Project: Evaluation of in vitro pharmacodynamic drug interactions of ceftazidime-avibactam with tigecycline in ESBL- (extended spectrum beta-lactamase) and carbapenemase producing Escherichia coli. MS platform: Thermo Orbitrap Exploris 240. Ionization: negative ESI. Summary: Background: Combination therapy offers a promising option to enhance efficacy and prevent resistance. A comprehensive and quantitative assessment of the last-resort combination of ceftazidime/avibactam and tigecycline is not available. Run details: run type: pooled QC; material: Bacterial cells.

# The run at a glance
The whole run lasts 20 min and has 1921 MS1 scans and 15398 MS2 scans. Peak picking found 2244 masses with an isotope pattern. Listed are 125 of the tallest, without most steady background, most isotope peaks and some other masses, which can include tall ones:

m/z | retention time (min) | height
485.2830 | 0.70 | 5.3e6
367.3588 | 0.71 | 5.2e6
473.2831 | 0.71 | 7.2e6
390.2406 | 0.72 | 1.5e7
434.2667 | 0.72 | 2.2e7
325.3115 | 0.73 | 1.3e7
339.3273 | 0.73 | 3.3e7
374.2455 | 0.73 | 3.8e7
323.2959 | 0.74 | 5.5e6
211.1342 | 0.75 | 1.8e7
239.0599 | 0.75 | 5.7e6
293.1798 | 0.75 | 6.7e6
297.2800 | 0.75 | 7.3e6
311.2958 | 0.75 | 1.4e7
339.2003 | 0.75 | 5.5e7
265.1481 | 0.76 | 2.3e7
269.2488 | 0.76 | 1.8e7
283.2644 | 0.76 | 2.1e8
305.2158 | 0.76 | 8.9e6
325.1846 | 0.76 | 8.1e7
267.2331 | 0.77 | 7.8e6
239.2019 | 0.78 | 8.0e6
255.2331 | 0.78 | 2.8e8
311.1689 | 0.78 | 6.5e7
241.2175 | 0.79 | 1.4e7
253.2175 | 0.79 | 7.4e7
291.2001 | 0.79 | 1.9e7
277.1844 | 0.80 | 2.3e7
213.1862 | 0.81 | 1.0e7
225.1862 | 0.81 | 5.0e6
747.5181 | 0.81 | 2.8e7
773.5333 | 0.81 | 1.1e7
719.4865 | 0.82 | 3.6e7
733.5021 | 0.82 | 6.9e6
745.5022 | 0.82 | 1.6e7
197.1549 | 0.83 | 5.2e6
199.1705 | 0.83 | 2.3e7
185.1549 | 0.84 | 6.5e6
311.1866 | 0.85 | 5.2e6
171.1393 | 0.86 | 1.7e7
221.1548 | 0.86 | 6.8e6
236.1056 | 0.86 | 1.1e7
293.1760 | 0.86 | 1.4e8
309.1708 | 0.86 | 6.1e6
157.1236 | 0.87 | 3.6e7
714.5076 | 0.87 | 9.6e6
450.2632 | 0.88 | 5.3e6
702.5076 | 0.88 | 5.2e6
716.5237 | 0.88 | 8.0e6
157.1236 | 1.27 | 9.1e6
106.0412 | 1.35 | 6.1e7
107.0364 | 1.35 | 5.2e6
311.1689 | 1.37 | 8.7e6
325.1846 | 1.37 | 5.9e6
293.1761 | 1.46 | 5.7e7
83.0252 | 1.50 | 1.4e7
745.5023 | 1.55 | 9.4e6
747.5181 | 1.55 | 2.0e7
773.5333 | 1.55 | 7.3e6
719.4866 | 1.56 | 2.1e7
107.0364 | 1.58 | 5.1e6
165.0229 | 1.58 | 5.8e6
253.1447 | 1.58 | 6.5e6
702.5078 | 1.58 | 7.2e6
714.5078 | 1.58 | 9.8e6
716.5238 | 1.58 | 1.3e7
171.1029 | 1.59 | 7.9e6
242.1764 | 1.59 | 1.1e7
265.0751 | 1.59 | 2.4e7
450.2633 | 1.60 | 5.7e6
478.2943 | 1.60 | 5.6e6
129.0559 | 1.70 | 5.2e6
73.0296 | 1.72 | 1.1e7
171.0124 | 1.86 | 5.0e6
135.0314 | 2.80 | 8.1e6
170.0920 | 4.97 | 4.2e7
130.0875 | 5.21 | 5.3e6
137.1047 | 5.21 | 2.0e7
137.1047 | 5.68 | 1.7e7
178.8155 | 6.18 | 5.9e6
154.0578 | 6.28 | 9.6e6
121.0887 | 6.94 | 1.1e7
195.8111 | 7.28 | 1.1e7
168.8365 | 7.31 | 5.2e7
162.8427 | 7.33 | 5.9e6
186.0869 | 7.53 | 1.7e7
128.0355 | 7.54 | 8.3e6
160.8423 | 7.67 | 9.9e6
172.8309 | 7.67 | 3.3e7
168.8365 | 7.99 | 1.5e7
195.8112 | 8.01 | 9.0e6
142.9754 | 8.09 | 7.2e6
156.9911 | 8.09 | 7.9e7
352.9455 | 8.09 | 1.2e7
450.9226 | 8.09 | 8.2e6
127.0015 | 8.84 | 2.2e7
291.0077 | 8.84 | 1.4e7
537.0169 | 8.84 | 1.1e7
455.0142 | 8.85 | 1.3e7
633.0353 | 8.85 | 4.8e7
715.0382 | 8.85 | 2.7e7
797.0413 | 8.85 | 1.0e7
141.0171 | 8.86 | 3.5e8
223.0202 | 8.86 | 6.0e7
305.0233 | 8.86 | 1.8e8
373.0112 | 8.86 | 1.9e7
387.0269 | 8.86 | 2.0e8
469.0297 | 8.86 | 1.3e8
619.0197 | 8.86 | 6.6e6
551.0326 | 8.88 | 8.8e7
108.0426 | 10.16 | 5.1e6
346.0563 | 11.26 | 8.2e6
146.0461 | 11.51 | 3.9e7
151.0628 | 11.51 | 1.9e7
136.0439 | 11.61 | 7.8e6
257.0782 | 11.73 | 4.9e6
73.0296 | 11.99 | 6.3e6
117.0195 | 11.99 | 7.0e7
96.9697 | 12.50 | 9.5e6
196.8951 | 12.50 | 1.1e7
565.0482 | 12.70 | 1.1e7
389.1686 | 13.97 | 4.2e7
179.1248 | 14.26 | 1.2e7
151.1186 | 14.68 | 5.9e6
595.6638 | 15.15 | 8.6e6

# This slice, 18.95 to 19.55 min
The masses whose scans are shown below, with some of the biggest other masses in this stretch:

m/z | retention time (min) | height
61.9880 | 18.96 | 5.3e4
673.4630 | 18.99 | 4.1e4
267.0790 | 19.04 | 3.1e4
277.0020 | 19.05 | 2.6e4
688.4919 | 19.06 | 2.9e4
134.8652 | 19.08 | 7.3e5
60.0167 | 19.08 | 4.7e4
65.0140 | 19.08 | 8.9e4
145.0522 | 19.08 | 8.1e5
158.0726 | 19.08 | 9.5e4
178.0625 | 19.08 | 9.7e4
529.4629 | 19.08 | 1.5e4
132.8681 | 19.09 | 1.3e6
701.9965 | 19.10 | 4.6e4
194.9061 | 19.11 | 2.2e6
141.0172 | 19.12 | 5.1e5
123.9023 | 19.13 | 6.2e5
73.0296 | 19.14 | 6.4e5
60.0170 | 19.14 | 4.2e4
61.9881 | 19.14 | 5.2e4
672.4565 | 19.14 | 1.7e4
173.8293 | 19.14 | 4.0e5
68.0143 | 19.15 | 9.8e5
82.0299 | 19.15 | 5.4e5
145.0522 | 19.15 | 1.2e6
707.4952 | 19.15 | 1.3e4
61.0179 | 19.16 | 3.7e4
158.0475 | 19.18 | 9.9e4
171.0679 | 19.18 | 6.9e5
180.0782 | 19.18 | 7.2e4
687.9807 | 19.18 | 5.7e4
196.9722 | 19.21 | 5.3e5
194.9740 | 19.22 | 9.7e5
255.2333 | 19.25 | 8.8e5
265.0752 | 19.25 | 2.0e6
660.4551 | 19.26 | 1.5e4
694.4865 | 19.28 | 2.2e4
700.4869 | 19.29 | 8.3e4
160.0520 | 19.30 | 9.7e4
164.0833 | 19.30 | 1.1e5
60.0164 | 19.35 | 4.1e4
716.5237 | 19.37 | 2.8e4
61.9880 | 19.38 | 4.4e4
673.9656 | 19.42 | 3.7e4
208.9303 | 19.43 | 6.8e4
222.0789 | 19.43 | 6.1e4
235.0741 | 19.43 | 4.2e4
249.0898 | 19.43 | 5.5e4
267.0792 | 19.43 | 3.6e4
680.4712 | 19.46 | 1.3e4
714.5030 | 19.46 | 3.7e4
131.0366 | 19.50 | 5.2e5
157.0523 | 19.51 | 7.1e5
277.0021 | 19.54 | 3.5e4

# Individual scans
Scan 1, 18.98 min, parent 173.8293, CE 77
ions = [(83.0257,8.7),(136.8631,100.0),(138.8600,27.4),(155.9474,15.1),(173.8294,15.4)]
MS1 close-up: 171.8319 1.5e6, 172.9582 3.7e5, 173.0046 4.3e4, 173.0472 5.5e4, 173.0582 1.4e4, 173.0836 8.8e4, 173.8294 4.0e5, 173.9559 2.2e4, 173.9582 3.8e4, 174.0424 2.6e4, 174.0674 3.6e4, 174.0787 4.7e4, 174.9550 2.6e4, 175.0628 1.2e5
Reads as inorganic or metal-containing ion.

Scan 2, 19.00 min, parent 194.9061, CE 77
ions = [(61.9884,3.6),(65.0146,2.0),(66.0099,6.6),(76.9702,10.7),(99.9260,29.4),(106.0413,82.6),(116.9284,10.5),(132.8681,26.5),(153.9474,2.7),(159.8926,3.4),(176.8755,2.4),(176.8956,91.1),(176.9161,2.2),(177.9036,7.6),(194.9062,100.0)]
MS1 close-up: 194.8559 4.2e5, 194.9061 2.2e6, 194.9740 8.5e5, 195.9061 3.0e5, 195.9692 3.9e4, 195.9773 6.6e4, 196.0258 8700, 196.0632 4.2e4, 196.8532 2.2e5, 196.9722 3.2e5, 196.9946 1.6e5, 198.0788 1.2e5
Reads as inorganic or metal-containing ion.

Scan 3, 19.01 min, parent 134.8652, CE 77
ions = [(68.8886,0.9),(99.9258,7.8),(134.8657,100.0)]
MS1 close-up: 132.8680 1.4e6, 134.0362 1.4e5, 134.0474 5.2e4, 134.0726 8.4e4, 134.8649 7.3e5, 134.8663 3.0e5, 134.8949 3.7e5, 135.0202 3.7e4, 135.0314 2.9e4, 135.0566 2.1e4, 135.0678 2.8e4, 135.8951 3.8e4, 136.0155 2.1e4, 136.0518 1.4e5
Reads as inorganic or metal-containing ion. This scan alone may not settle the call. The spectrum may be mixed.

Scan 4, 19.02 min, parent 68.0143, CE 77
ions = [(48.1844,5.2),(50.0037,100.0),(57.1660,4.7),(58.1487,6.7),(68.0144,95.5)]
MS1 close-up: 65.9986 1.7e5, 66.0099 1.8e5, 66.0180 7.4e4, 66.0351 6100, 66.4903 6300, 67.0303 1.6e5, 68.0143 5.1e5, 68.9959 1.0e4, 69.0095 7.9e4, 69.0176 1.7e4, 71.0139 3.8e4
Likely formula C3H3NO ([M-H]-, ion C3H2NO-). This scan alone may not settle the call.
Assigned peaks: 68.0144 C3H2NO- precursor; 50.0037 C3N- loss of H2O

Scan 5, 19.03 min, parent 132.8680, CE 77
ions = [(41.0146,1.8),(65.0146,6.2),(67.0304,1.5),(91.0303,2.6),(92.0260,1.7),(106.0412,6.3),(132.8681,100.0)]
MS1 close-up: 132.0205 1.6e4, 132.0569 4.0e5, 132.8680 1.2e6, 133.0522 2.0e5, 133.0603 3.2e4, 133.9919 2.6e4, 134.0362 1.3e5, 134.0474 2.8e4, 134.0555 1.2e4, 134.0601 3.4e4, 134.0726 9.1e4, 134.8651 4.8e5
No annotation.

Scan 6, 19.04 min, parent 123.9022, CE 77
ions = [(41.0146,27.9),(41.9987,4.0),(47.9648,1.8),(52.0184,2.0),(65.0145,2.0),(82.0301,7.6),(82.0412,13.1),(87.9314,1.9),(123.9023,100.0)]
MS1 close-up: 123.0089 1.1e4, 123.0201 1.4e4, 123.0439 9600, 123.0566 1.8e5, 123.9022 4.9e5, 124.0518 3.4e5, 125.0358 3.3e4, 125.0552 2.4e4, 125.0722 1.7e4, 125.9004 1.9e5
Unknown.

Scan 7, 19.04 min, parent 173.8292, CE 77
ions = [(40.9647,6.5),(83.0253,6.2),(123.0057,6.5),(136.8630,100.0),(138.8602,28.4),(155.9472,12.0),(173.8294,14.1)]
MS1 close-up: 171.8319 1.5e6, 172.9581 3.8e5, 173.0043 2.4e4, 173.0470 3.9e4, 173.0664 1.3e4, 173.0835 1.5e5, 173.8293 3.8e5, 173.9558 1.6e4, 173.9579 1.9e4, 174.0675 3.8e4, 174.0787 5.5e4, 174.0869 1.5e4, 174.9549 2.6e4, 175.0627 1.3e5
Reads as inorganic or metal-containing ion.

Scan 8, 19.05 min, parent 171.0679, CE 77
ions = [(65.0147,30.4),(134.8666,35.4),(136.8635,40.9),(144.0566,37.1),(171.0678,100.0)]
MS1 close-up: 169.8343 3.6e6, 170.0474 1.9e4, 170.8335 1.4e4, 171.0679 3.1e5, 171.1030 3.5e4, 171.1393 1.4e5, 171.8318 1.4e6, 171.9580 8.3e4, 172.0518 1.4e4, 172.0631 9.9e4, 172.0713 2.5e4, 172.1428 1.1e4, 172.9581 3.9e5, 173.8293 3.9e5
The ion is C9H7N4-. This scan alone may not settle the call.

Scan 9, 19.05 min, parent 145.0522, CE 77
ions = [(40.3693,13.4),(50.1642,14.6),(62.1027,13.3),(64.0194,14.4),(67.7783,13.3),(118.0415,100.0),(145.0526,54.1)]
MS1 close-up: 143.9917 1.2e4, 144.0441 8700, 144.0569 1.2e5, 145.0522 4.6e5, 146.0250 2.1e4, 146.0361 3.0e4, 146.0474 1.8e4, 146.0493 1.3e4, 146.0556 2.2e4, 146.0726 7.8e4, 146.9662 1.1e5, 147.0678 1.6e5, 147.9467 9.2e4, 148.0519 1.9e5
Likely formula C7H6N4 ([M-H]-, ion C7H5N4-).
Assigned peaks: 145.0526 C7H5N4- precursor; 118.0415 C6H4N3- loss of HCN; 64.0194 C4H2N- loss of C3H3N3

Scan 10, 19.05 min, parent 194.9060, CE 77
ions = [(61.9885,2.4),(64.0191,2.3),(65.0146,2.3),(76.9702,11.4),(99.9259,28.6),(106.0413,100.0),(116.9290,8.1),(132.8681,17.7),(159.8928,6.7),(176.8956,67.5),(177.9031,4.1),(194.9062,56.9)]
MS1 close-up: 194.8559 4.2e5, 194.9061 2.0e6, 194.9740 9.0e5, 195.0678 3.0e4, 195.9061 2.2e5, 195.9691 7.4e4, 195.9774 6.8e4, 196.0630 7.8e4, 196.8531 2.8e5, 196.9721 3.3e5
Reads as inorganic or metal-containing ion.

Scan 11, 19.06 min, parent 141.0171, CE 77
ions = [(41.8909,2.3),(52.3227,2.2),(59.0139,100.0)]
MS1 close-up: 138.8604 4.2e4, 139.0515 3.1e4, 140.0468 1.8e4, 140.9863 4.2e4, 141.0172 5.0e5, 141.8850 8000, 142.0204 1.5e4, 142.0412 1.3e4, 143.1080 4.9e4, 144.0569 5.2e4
The ion is C4H6NaO4-. This ion alone may not settle the call.
Assigned peaks: 59.0139 C2H3O2- loss of C2H3NaO2

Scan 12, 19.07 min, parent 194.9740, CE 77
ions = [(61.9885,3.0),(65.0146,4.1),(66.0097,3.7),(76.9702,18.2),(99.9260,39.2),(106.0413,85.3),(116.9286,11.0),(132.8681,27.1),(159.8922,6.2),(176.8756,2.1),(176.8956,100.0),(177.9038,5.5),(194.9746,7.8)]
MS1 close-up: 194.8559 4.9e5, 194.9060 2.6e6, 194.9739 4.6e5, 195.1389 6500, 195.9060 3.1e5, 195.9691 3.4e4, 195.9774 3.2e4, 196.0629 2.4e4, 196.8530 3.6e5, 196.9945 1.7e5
Reads as inorganic or metal-containing ion. The spectrum may be mixed.

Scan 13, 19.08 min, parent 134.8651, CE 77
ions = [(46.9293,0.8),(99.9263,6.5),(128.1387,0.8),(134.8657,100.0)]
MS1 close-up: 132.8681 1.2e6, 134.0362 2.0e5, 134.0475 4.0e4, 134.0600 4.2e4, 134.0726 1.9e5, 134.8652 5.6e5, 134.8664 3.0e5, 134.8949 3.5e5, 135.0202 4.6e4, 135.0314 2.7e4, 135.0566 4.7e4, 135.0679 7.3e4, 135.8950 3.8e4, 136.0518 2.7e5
Reads as inorganic or metal-containing ion. This scan alone may not settle the call. The spectrum may be mixed.

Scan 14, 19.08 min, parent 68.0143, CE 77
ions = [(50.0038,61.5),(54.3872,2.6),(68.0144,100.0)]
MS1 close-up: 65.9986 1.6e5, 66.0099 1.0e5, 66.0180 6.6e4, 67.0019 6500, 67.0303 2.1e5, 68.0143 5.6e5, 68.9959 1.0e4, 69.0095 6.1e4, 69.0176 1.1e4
Likely formula C3H3NO ([M-H]-, ion C3H2NO-). This scan alone may not settle the call.
Assigned peaks: 68.0144 C3H2NO- precursor; 50.0038 C3N- loss of H2O

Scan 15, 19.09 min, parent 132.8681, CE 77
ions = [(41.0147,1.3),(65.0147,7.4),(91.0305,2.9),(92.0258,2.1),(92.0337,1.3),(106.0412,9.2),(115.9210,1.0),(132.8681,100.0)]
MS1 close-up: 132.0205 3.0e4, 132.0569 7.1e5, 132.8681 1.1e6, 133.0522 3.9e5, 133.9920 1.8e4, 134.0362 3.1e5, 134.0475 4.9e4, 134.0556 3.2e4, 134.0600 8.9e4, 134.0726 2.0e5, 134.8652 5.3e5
Unassigned.

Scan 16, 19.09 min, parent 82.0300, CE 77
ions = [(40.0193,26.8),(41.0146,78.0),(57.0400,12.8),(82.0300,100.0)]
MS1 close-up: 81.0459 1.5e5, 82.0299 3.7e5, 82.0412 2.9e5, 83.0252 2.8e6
Ion formula probably C4H4NO-. This scan alone may not settle the call.

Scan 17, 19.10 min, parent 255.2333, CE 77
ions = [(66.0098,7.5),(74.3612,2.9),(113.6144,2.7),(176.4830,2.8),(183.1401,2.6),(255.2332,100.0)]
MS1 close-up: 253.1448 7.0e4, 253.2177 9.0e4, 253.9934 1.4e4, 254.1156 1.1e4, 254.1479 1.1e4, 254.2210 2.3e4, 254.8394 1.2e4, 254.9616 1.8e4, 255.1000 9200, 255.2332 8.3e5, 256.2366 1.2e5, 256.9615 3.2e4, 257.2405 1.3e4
Ion formula probably C16H31O2-.

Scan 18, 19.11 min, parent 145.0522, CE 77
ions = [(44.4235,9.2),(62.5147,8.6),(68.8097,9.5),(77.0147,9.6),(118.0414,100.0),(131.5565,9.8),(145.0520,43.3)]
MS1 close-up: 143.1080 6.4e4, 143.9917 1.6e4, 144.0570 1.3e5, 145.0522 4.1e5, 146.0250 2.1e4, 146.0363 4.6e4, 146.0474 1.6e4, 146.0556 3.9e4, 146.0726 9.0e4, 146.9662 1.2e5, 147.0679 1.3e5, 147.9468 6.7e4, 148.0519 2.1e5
Likely formula C7H6N4 ([M-H]-, ion C7H5N4-).
Assigned peaks: 145.0520 C7H5N4- precursor; 118.0414 C6H4N3- loss of HCN; 77.0147 C4HN2- loss of C3H4N2

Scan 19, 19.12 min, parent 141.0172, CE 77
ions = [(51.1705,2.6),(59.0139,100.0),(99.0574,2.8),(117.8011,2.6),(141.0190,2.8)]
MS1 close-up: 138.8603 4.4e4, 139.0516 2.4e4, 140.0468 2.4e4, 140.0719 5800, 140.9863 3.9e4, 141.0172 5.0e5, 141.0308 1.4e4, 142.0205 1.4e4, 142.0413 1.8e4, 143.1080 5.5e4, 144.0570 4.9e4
Ion formula probably C4H6NaO4-. This ion alone may not settle the call.
Assigned peaks: 59.0139 C2H3O2- loss of C2H3NaO2

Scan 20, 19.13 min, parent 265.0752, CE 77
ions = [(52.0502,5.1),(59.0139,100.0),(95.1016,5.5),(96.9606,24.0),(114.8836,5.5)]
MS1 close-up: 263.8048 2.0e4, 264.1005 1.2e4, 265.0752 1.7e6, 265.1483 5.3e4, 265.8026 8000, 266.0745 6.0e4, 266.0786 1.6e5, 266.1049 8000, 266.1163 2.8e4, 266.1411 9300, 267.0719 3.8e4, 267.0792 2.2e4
Ion formula probably C10H17O6S-.
Assigned peaks: 96.9606 HO4S-; 59.0139 C2H3O2-

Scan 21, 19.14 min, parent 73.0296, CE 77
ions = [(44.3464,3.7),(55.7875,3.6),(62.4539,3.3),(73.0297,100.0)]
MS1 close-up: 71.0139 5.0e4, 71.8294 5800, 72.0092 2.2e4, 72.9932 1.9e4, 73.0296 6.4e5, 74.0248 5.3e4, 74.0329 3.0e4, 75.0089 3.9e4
Ion formula probably C3H5O2-. This scan alone may not settle the call.

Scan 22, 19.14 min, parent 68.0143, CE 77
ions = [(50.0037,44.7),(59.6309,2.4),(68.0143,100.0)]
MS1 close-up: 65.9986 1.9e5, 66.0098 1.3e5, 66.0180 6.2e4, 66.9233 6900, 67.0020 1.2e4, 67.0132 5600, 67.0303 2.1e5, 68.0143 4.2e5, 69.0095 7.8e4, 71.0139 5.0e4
Likely formula C3H3NO ([M-H]-, ion C3H2NO-). This scan alone may not settle the call.
Assigned peaks: 68.0143 C3H2NO- precursor; 50.0037 C3N- loss of H2O

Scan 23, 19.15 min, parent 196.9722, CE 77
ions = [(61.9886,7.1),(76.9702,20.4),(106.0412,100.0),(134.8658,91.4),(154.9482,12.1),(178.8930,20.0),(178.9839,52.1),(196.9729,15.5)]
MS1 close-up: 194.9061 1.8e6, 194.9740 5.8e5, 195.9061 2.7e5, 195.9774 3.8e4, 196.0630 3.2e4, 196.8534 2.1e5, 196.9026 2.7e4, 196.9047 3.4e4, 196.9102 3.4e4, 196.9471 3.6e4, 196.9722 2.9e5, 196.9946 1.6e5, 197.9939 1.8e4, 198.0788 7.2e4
Reads as inorganic or metal-containing ion. The spectrum may be mixed.

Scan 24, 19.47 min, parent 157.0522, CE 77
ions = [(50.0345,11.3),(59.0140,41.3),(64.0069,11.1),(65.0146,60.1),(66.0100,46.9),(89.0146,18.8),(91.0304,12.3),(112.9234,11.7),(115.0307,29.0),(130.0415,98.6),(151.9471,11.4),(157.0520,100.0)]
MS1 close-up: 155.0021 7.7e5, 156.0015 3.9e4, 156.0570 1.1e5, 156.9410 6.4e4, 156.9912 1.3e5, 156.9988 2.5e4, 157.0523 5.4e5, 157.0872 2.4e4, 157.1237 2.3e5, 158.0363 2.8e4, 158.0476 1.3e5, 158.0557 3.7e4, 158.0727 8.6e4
Likely formula C8H6N4 ([M-H]-, ion C8H5N4-).
Chance of each structure for C8H6N4 [M-H]-: [3-(cyanoamino)phenyl]cyanamide, N#CNc1cccc(NC#N)c1: 25%; 1H-benzimidazol-2-ylcyanamide, N#CNc1nc2ccccc2[nH]1: 11%; 2-amino-3H-benzimidazole-5-carbonitrile, N#Cc1ccc2nc(N)[nH]c2c1: 4%; [2-(cyanoamino)phenyl]cyanamide, N#CNc1ccccc1NC#N: 4%; none of these: 56%
Assigned peaks: 157.0520 C8H5N4- precursor; 130.0415 C7H4N3- loss of HCN; 91.0304 C5H3N2- loss of C3H2N2; 65.0146 C3HN2- loss of C5H4N2; 64.0069 C3N2-•

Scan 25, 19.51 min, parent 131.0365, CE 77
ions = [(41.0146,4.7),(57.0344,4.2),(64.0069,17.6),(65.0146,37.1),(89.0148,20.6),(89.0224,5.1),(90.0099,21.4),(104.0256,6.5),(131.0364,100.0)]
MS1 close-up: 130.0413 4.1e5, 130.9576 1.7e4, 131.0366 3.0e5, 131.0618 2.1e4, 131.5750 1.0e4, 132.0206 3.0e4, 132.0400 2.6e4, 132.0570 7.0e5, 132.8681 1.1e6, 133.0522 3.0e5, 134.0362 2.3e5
The ion is C6H3N4-. Class: Organonitrogen compounds.
Assigned peaks: 131.0364 C6H3N4- precursor; 90.0099 C4N3- loss of C2H3N; 65.0146 C3HN2- loss of C3H2N2; 64.0069 C3N2-•

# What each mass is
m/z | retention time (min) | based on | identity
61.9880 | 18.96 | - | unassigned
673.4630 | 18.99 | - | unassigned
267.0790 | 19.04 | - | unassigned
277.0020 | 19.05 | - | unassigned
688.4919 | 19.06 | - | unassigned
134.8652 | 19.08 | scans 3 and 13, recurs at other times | probably an inorganic or metal-containing ion (perhaps background, or a peak's tail)
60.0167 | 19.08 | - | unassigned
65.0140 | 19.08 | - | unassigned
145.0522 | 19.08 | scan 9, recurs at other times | probably C7H6N4 [M-H]- (perhaps background, or a peak's tail)
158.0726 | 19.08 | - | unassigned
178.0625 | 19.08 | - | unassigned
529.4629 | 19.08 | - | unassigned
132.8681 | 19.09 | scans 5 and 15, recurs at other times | unassigned (perhaps background, or a peak's tail)
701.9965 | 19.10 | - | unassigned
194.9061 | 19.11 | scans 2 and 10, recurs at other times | probably an inorganic or metal-containing ion (perhaps background, or a peak's tail)
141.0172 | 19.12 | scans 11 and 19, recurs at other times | probably C4H6NaO4- (perhaps background, or a peak's tail)
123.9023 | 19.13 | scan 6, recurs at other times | unassigned (perhaps background, or a peak's tail)
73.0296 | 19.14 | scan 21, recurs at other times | tentatively C3H5O2- (perhaps background, or a peak's tail)
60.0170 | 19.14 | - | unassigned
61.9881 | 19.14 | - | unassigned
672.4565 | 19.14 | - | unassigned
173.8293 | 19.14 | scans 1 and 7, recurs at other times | probably an inorganic or metal-containing ion (perhaps background, or a peak's tail)
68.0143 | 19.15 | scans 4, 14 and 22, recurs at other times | probably C3H3NO [M-H]- (perhaps background, or a peak's tail)
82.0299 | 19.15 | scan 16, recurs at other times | tentatively C4H4NO- (perhaps background, or a peak's tail)
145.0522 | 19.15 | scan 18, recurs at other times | probably C7H6N4 [M-H]- (perhaps background, or a peak's tail)
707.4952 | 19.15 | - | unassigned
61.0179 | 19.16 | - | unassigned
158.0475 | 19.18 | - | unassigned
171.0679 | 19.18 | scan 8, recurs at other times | probably C9H7N4- (perhaps background, or a peak's tail)
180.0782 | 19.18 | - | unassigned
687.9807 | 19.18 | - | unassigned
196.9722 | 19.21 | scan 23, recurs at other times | probably an inorganic or metal-containing ion (perhaps background, or a peak's tail)
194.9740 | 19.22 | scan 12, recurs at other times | probably an inorganic or metal-containing ion (perhaps background, or a peak's tail)
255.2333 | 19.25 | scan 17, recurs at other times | tentatively C16H31O2- (perhaps background, or a peak's tail)
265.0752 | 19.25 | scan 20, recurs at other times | tentatively C10H17O6S- (perhaps background, or a peak's tail)
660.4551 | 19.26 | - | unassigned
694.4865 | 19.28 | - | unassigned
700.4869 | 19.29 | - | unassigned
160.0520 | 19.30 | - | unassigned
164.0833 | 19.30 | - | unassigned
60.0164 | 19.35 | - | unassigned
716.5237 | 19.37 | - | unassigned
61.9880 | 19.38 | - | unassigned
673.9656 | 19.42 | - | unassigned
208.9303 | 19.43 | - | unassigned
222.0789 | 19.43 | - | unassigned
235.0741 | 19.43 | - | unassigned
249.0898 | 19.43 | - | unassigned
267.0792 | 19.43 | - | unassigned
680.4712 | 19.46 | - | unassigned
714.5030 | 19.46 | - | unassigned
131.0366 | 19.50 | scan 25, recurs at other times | C6H3N4- (perhaps background, or a peak's tail)
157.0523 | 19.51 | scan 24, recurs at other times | probably C8H6N4 [M-H]- (perhaps background, or a peak's tail)
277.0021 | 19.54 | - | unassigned